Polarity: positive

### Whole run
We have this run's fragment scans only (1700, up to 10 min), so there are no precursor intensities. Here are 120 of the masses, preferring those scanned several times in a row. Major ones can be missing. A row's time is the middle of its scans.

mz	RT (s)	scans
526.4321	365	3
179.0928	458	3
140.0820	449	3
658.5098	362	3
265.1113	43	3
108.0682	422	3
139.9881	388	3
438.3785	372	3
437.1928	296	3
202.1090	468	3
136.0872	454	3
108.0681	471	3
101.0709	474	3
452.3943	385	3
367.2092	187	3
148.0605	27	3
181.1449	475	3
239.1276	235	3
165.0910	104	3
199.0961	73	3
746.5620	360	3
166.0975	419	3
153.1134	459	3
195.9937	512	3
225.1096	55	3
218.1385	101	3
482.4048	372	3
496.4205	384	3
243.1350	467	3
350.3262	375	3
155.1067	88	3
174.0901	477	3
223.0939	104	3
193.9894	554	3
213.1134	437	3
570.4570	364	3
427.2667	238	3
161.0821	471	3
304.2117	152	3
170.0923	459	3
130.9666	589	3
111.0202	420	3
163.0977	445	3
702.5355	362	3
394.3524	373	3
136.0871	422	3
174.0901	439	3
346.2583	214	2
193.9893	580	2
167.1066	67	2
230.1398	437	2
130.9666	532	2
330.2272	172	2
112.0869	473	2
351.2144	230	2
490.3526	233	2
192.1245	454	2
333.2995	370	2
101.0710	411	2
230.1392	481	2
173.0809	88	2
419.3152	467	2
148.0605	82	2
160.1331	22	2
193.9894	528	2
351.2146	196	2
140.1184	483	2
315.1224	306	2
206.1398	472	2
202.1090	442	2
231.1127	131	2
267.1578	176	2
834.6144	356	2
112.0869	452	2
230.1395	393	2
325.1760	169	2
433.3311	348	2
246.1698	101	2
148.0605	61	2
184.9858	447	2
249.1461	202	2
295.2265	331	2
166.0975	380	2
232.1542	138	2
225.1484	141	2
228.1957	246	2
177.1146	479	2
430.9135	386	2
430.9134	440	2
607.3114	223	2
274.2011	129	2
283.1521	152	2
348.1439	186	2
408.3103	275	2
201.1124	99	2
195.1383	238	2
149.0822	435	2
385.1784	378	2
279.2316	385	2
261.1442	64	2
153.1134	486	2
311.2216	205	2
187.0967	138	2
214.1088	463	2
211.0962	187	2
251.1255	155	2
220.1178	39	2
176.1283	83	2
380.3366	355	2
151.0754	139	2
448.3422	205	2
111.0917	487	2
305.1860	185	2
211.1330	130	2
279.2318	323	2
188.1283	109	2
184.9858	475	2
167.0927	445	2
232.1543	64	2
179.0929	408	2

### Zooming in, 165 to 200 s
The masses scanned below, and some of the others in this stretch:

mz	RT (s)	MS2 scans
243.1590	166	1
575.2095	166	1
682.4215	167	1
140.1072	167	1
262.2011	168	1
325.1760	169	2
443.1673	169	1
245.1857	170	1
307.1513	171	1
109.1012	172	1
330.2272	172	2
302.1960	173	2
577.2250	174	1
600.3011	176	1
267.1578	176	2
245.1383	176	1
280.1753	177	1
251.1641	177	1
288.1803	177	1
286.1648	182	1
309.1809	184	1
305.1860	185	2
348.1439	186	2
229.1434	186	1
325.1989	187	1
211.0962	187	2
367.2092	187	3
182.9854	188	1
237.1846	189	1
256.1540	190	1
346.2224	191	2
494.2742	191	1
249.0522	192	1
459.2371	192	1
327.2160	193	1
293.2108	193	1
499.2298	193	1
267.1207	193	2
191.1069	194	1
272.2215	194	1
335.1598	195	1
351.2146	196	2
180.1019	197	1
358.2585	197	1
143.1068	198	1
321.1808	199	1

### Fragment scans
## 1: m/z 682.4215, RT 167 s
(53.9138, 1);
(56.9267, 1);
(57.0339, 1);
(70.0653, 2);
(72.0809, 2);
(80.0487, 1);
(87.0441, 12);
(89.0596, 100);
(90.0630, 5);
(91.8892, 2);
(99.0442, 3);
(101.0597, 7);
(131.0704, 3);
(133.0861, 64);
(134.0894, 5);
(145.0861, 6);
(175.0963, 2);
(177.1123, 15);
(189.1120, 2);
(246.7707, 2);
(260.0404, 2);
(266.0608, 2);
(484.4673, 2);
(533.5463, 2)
Likely formula C29H60O16 ([M+NH4]+, ion C29H64NO16+).
Possible structures for C29H60O16 [M+NH4]+ (probability):
  OCCOCCOCCOCCOCCOCCOCCOCC(O)COCCOCCOCCOCCOCCOCCO (in silico) (9%)
  COC(O)COCCOCCOCCOCCOCCOCCOCCOCCOCCOCCOCCOCCOCCO (5%)
  OCCOCCOCCOCCOCCOCCOCC(O)CC(O)COCCOCCOCCOCCOCCOCCO (in silico) (3%)
  not listed (83%)
Fragment ions:
  87.0441 = C4H7O2+
  89.0596 = C4H9O2+
  101.0597 = C5H9O2+
  133.0861 = C6H13O3+
  145.0861 = C7H13O3+
  177.1123 = C8H17O4+

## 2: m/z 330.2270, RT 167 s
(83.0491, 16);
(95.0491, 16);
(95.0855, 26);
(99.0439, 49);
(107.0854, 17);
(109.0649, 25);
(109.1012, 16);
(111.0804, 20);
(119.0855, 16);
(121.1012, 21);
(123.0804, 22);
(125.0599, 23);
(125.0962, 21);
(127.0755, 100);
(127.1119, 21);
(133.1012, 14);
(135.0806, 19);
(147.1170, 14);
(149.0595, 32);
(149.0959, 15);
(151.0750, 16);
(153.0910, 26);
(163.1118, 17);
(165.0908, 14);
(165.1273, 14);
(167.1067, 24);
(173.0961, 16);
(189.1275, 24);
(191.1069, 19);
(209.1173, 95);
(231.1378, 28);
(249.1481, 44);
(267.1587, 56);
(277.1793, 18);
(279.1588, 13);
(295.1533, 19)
Likely formula C17H28O5 ([M+NH4]+, ion C17H32NO5+).
Possible structures for C17H28O5 [M+NH4]+ (probability):
  Arteether, CCOC1OC2OC3(C)CCC4C(C)CCC(C1C)C24OO3 (23%)
  not listed (77%)
Fragment ions:
  83.0491 = C5H7O+
  95.0491 = C6H7O+
  95.0855 = C7H11+
  99.0439 = C5H7O2+
  107.0854 = C8H11+
  109.0649 = C7H9O+
  109.1012 = C8H13+
  111.0804 = C7H11O+
  119.0855 = C9H11+
  121.1012 = C9H13+
  123.0804 = C8H11O+
  125.0599 = C7H9O2+
  125.0962 = C8H13O+
  127.0755 = C7H11O2+
  127.1119 = C8H15O+
  133.1012 = C10H13+
  135.0806 = C9H11O+
  147.1170 = C11H15+
  149.0595 = C9H9O2+
  149.0959 = C10H13O+
  151.0750 = C9H11O2+
  153.0910 = C9H13O2+
  163.1118 = C11H15O+
  165.0908 = C10H13O2+
  165.1273 = C11H17O+
  167.1067 = C10H15O2+
  173.0961 = C12H13O+
  231.1378 = C15H19O2+
  249.1481 = C15H21O3+
  267.1587 = C15H23O4+
  277.1793 = C17H25O3+ (loss of 2 H2O + NH3)

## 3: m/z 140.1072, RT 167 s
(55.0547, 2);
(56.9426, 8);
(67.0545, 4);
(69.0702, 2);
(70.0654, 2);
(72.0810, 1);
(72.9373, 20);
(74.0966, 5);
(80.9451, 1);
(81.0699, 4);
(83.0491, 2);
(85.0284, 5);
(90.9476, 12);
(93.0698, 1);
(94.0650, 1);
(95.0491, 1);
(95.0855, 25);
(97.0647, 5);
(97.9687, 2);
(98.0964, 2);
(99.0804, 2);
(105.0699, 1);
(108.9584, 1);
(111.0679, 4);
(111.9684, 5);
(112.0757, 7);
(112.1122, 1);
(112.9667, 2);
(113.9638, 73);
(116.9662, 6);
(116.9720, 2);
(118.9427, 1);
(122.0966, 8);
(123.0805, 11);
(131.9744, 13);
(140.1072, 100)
Ion formula probably C8H14NO+.

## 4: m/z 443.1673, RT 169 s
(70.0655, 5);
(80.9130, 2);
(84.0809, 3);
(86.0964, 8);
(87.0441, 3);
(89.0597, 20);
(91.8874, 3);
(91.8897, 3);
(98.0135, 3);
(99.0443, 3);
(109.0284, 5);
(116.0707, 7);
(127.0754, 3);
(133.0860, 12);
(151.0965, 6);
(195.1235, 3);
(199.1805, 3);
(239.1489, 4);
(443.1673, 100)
Low-mass fragments fit 151.0965 C6H15O4+, 133.0860 C6H13O3+, 127.0754 C7H11O2+, 116.0707 C5H10NO2+, 109.0284 C6H5O2+, 99.0443 C5H7O2+, 89.0597 C4H9O2+, 87.0441 C4H7O2+, 86.0964 C5H12N+, 84.0809 C5H10N+, 70.0655 C4H8N+. Possible markers: 133.0860 (polyethylene glycol unit), 89.0597 (polyethylene glycol unit), 86.0964 (leucine or isoleucine immonium).

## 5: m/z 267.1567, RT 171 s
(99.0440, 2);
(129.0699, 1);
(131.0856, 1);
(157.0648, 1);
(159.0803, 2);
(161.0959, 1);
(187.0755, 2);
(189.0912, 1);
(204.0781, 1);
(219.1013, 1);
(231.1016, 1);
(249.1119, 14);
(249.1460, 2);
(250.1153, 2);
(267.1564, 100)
Ion formula probably C13H24NaO4+. This scan alone may not settle the call.

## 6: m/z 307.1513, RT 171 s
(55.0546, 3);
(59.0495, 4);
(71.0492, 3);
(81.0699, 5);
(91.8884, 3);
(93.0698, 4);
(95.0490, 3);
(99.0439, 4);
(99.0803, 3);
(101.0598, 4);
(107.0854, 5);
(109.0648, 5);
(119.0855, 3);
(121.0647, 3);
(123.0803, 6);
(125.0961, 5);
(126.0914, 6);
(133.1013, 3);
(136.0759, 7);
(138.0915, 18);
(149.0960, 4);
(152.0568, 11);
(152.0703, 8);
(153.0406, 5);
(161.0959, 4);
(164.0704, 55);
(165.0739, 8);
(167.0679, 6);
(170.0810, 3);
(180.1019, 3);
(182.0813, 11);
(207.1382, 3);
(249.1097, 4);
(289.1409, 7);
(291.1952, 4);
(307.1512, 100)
Composition C15H24NaO5+; not identified further. This ion alone may not settle the call.

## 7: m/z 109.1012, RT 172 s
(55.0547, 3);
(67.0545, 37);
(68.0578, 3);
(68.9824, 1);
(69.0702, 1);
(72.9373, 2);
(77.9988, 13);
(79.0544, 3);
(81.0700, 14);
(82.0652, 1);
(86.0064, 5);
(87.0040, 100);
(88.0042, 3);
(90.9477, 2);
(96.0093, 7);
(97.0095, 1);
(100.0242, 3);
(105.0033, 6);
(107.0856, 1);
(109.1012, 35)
Composition C8H13+; not identified further. This scan alone may not settle the call. Some main peaks are unassigned, so the spectrum may be mixed.

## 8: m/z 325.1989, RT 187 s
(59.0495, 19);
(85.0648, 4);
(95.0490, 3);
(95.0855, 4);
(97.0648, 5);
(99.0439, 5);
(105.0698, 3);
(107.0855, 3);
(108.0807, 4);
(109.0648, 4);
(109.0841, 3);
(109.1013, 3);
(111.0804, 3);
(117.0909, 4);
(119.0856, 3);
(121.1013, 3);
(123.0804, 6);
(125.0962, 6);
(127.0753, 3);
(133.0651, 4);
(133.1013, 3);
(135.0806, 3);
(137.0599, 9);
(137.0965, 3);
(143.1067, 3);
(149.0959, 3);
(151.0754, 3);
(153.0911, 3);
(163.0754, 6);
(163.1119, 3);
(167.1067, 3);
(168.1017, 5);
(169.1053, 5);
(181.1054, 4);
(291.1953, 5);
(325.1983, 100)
Ion formula probably C16H30NaO5+. This ion alone may not settle the call.
Fragment ions:
  59.0495 = C3H7O+
  85.0648 = C5H9O+
  95.0490 = C6H7O+
  95.0855 = C7H11+
  97.0648 = C6H9O+
  99.0439 = C5H7O2+
  105.0698 = C8H9+
  107.0855 = C8H11+
  109.0648 = C7H9O+
  109.1013 = C8H13+
  111.0804 = C7H11O+
  117.0909 = C6H13O2+
  119.0856 = C9H11+
  121.1013 = C9H13+
  123.0804 = C8H11O+
  125.0962 = C8H13O+
  127.0753 = C7H11O2+
  133.0651 = C9H9O+
  133.1013 = C10H13+
  135.0806 = C9H11O+
  137.0599 = C8H9O2+
  137.0965 = C9H13O+
  143.1067 = C8H15O2+
  149.0959 = C10H13O+
  151.0754 = C9H11O2+
  153.0911 = C9H13O2+
  163.0754 = C10H11O2+
  163.1119 = C11H15O+
  167.1067 = C10H15O2+
  325.1983 = C16H30NaO5+ precursor

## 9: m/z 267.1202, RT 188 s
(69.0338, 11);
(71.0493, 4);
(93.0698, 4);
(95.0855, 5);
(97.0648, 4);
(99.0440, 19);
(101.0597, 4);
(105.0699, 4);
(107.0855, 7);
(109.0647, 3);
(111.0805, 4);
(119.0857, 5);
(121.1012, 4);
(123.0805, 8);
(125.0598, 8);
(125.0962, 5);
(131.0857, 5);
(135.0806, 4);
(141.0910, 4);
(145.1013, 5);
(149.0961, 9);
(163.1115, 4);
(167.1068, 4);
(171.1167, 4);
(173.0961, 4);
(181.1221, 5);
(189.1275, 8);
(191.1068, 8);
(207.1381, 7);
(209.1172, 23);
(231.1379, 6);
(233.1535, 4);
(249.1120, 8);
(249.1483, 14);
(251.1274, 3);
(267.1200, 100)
Likely formula C12H20O5 ([M+Na]+, ion C12H20NaO5+).
Fragment ions:
  69.0338 = C4H5O+
  71.0493 = C4H7O+
  93.0698 = C7H9+
  95.0855 = C7H11+
  97.0648 = C6H9O+
  99.0440 = C5H7O2+
  101.0597 = C5H9O2+
  105.0699 = C8H9+
  107.0855 = C8H11+
  109.0647 = C7H9O+
  111.0805 = C7H11O+
  119.0857 = C9H11+
  121.1012 = C9H13+
  123.0805 = C8H11O+
  125.0598 = C7H9O2+
  125.0962 = C8H13O+
  131.0857 = C10H11+
  135.0806 = C9H11O+
  141.0910 = C8H13O2+
  145.1013 = C11H13+
  149.0961 = C10H13O+
  163.1115 = C11H15O+
  167.1068 = C10H15O2+
  173.0961 = C12H13O+
  181.1221 = C11H17O2+ (loss of CH3NaO3)
  191.1068 = C12H15O2+
  209.1172 = C12H17O3+
  267.1200 = C12H20NaO5+ precursor

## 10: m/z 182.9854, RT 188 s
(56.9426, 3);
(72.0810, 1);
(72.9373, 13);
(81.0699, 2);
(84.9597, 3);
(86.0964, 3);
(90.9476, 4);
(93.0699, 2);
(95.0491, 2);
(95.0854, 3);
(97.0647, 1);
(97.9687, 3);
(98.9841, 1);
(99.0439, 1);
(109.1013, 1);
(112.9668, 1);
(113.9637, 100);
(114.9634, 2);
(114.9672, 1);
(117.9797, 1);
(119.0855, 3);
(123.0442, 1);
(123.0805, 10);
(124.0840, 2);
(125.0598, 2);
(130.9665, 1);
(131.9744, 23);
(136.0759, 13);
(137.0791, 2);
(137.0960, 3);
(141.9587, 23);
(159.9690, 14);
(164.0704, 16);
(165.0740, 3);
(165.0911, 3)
Reads as inorganic or metal-containing ion.

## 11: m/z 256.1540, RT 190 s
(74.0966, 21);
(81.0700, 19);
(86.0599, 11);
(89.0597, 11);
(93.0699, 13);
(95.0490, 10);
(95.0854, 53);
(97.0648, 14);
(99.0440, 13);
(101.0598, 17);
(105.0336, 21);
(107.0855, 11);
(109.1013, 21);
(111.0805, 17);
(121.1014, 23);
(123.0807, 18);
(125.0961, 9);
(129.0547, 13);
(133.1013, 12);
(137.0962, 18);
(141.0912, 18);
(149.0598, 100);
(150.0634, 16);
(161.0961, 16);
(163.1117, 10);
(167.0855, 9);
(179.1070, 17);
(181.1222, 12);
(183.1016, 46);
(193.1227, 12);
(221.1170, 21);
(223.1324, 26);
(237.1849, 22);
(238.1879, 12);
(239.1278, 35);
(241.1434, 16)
Composition C13H22NO4+; not identified further. Class: Benzene and substituted derivatives.
Fragment ions:
  81.0700 = C6H9+
  89.0597 = C4H9O2+
  93.0699 = C7H9+
  95.0490 = C6H7O+
  95.0854 = C7H11+
  97.0648 = C6H9O+
  99.0440 = C5H7O2+
  101.0598 = C5H9O2+
  105.0336 = C7H5O+
  107.0855 = C8H11+
  109.1013 = C8H13+
  111.0805 = C7H11O+
  121.1014 = C9H13+
  123.0807 = C8H11O+
  125.0961 = C8H13O+
  129.0547 = C6H9O3+
  133.1013 = C10H13+
  137.0962 = C9H13O+
  141.0912 = C8H13O2+
  161.0961 = C11H13O+
  163.1117 = C11H15O+ (loss of C2H7NO3)
  167.0855 = C13H11+
  179.1070 = C11H15O2+ (loss of C2H7NO2)
  181.1222 = C11H17O2+ (loss of C2H5NO2)
  183.1016 = C10H15O3+ (loss of C3H7NO)
  193.1227 = C12H17O2+ (loss of CH5NO2)
  221.1170 = C13H17O3+ (loss of H2O + NH3)
  239.1278 = C13H19O4+ (loss of NH3)

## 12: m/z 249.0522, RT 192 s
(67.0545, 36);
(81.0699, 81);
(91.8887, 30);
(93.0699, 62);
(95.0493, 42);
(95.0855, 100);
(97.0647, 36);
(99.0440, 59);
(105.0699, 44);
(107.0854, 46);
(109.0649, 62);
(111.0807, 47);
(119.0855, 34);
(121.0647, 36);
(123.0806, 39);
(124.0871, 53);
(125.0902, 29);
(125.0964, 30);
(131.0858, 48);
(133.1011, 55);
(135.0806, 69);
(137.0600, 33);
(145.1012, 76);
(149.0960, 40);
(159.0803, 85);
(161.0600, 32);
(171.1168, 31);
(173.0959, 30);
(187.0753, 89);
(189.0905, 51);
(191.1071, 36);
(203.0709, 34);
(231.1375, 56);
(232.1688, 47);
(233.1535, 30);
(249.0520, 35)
Ion formula probably C11H14KO4+. This scan alone may not settle the call.
Fragment ions:
  67.0545 = C5H7+
  81.0699 = C6H9+
  93.0699 = C7H9+
  95.0493 = C6H7O+
  95.0855 = C7H11+
  97.0647 = C6H9O+
  99.0440 = C5H7O2+
  105.0699 = C8H9+
  107.0854 = C8H11+
  109.0649 = C7H9O+
  111.0807 = C7H11O+
  119.0855 = C9H11+
  121.0647 = C8H9O+
  123.0806 = C8H11O+
  125.0964 = C8H13O+
  131.0858 = C10H11+
  135.0806 = C9H11O+
  137.0600 = C8H9O2+
  149.0960 = C10H13O+ (loss of CHKO3)
  159.0803 = C11H11O+
  161.0600 = C10H9O2+
  249.0520 = C11H14KO4+ precursor

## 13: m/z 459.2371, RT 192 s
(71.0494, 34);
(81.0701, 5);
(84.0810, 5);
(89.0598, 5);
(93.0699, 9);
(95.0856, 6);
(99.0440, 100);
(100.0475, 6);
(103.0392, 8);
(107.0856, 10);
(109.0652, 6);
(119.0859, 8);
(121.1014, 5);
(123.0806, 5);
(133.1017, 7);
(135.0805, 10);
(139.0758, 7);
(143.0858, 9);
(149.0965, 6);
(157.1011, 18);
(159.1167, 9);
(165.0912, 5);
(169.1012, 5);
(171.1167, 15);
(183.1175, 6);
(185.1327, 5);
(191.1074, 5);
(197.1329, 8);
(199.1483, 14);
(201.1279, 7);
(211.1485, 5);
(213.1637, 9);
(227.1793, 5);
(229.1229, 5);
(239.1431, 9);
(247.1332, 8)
Ion formula probably C26H35O7+.
Fragment ions:
  71.0494 = C4H7O+
  81.0701 = C6H9+
  93.0699 = C7H9+
  95.0856 = C7H11+
  99.0440 = C5H7O2+
  103.0392 = C4H7O3+
  107.0856 = C8H11+
  109.0652 = C7H9O+
  119.0859 = C9H11+
  121.1014 = C9H13+
  123.0806 = C8H11O+
  133.1017 = C10H13+
  135.0805 = C9H11O+
  139.0758 = C8H11O2+
  143.0858 = C11H11+
  149.0965 = C10H13O+
  157.1011 = C12H13+
  159.1167 = C12H15+
  165.0912 = C10H13O2+
  169.1012 = C13H13+
  171.1167 = C13H15+
  183.1175 = C14H15+
  185.1327 = C14H17+
  191.1074 = C12H15O2+
  197.1329 = C15H17+
  199.1483 = C15H19+
  201.1279 = C14H17O+
  211.1485 = C16H19+
  213.1637 = C16H21+
  227.1793 = C17H23+
  229.1229 = C15H17O2+
  239.1431 = C17H19O+
  247.1332 = C15H19O3+

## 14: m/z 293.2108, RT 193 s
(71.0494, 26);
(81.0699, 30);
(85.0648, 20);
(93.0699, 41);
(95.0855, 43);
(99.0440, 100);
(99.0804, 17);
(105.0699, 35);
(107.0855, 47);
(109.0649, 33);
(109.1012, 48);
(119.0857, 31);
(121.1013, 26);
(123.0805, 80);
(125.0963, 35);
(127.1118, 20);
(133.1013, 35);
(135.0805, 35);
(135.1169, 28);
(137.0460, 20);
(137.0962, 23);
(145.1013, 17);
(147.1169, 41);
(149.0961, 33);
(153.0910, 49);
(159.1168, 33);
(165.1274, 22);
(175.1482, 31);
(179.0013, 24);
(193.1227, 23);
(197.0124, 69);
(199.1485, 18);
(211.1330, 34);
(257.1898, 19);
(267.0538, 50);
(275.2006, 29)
Likely formula C18H28O3 ([M+H]+, ion C18H29O3+).
Fragment ions:
  71.0494 = C4H7O+
  81.0699 = C6H9+
  85.0648 = C5H9O+
  93.0699 = C7H9+
  95.0855 = C7H11+
  99.0440 = C5H7O2+
  99.0804 = C6H11O+
  105.0699 = C8H9+
  107.0855 = C8H11+
  109.0649 = C7H9O+
  109.1012 = C8H13+
  119.0857 = C9H11+
  121.1013 = C9H13+
  123.0805 = C8H11O+
  125.0963 = C8H13O+
  127.1118 = C8H15O+
  133.1013 = C10H13+
  135.0805 = C9H11O+
  135.1169 = C10H15+
  137.0962 = C9H13O+
  145.1013 = C11H13+
  147.1169 = C11H15+
  149.0961 = C10H13O+
  153.0910 = C9H13O2+
  159.1168 = C12H15+
  165.1274 = C11H17O+
  175.1482 = C13H19+
  193.1227 = C12H17O2+
  199.1485 = C15H19+
  211.1330 = C12H19O3+ (loss of C6H10)
  257.1898 = C18H25O+ (loss of 2 H2O)
  275.2006 = C18H27O2+ (loss of H2O)

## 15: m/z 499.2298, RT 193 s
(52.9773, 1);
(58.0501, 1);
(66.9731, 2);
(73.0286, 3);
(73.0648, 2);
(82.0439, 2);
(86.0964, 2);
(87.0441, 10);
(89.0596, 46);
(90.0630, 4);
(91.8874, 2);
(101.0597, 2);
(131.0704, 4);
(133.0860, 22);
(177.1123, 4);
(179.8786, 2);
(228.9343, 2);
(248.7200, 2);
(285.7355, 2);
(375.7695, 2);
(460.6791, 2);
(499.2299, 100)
Ion formula probably C26H36NaO8+.
Fragment ions:
  73.0286 = C3H5O2+
  73.0648 = C4H9O+
  87.0441 = C4H7O2+
  89.0596 = C4H9O2+
  101.0597 = C5H9O2+
  131.0704 = C6H11O3+
  133.0860 = C6H13O3+
  177.1123 = C8H17O4+
  499.2299 = C26H36NaO8+ precursor

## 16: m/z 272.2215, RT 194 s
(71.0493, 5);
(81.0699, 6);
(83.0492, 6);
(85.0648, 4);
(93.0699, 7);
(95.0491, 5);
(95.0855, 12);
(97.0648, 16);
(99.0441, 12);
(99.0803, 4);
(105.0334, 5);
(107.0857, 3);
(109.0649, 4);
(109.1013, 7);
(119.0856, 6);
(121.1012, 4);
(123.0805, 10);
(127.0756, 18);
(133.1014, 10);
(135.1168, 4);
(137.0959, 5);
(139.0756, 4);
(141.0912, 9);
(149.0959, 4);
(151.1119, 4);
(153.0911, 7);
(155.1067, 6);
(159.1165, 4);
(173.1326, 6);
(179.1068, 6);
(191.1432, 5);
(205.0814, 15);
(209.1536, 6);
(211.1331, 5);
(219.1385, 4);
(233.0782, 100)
Ion formula probably C15H30NO3+. This scan alone may not settle the call. Some main peaks are unassigned, so the spectrum may be mixed.

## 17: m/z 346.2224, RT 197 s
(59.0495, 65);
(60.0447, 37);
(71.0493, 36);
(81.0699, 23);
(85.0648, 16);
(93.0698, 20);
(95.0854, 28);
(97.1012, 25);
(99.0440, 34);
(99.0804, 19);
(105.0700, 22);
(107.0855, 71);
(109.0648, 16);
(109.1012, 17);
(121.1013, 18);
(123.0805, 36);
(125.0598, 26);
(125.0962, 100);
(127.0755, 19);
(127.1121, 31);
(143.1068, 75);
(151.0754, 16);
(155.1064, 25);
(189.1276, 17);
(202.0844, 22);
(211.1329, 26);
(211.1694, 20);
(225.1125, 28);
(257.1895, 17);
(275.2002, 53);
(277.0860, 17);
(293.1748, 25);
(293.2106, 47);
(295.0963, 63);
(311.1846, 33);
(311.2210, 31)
Ion formula probably C17H32NO6+.
Fragment ions:
  59.0495 = C3H7O+
  71.0493 = C4H7O+
  81.0699 = C6H9+
  85.0648 = C5H9O+
  93.0698 = C7H9+
  95.0854 = C7H11+
  97.1012 = C7H13+
  99.0440 = C5H7O2+
  99.0804 = C6H11O+
  105.0700 = C8H9+
  107.0855 = C8H11+
  109.0648 = C7H9O+
  109.1012 = C8H13+
  121.1013 = C9H13+
  123.0805 = C8H11O+
  125.0598 = C7H9O2+
  125.0962 = C8H13O+
  127.0755 = C7H11O2+
  127.1121 = C8H15O+
  143.1068 = C8H15O2+
  151.0754 = C9H11O2+
  155.1064 = C9H15O2+
  189.1276 = C13H17O+
  211.1329 = C12H19O3+
  211.1694 = C13H23O2+
  293.1748 = C17H25O4+ (loss of 2 H2O + NH3)
  311.1846 = C17H27O5+ (loss of H2O + NH3)

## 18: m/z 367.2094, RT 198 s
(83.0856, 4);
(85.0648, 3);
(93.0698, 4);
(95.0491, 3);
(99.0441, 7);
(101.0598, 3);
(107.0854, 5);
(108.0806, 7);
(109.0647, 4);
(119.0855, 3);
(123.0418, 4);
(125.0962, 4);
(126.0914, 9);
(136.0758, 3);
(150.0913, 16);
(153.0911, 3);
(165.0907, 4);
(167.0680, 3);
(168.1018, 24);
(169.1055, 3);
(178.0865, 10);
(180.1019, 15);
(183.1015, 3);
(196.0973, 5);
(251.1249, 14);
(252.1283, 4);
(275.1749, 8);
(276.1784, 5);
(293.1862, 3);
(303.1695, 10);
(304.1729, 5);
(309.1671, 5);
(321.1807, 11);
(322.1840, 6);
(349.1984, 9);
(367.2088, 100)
Ion formula probably C18H32NaO6+.

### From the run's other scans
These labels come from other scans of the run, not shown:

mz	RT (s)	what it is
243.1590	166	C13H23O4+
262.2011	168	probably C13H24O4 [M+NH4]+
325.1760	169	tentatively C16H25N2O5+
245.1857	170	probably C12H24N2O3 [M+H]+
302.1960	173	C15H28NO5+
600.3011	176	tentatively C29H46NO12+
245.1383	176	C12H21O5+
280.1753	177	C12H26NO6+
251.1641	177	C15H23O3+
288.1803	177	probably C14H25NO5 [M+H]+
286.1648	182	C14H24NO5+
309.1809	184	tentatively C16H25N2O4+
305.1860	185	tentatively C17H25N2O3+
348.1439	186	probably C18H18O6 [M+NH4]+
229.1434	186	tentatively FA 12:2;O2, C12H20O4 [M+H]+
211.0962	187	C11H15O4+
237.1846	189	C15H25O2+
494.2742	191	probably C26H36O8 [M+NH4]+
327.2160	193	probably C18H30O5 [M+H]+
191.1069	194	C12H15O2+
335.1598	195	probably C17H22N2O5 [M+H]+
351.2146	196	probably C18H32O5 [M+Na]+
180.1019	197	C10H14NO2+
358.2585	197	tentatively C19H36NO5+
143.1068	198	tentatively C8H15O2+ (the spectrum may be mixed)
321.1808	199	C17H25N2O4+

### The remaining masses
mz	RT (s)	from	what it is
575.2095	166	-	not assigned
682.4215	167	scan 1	probably C29H60O16 [M+NH4]+
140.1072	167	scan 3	tentatively C8H14NO+
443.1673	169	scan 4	not assigned
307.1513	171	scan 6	probably C15H24NaO5+
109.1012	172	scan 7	probably C8H13+ (the spectrum may be mixed)
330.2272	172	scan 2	probably C17H28O5 [M+NH4]+
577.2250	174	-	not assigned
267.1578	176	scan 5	tentatively C13H24NaO4+
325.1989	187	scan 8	tentatively C16H30NaO5+
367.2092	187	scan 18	tentatively C18H32NaO6+
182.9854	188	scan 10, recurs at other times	probably an inorganic or metal-containing ion (perhaps background, or a peak's tail)
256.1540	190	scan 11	C13H22NO4+
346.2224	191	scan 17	tentatively C17H32NO6+
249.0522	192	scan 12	tentatively C11H14KO4+
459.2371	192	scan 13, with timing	probably [M+H-H2O]+ of the molecule that gives 494.2742 (C26H36O8)
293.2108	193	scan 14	probably C18H28O3 [M+H]+
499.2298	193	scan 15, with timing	probably [M+Na]+ of the molecule that gives 494.2742 (C26H36O8)
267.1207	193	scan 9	probably C12H20O5 [M+Na]+
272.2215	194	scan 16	tentatively C15H30NO3+ (the spectrum may be mixed)

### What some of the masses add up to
- At 191 s, 3 masses probably come from one molecule, C26H36O8: 494.2742 [M+NH4]+, 499.2298 [M+Na]+ and 459.2371 [M+H-H2O]+.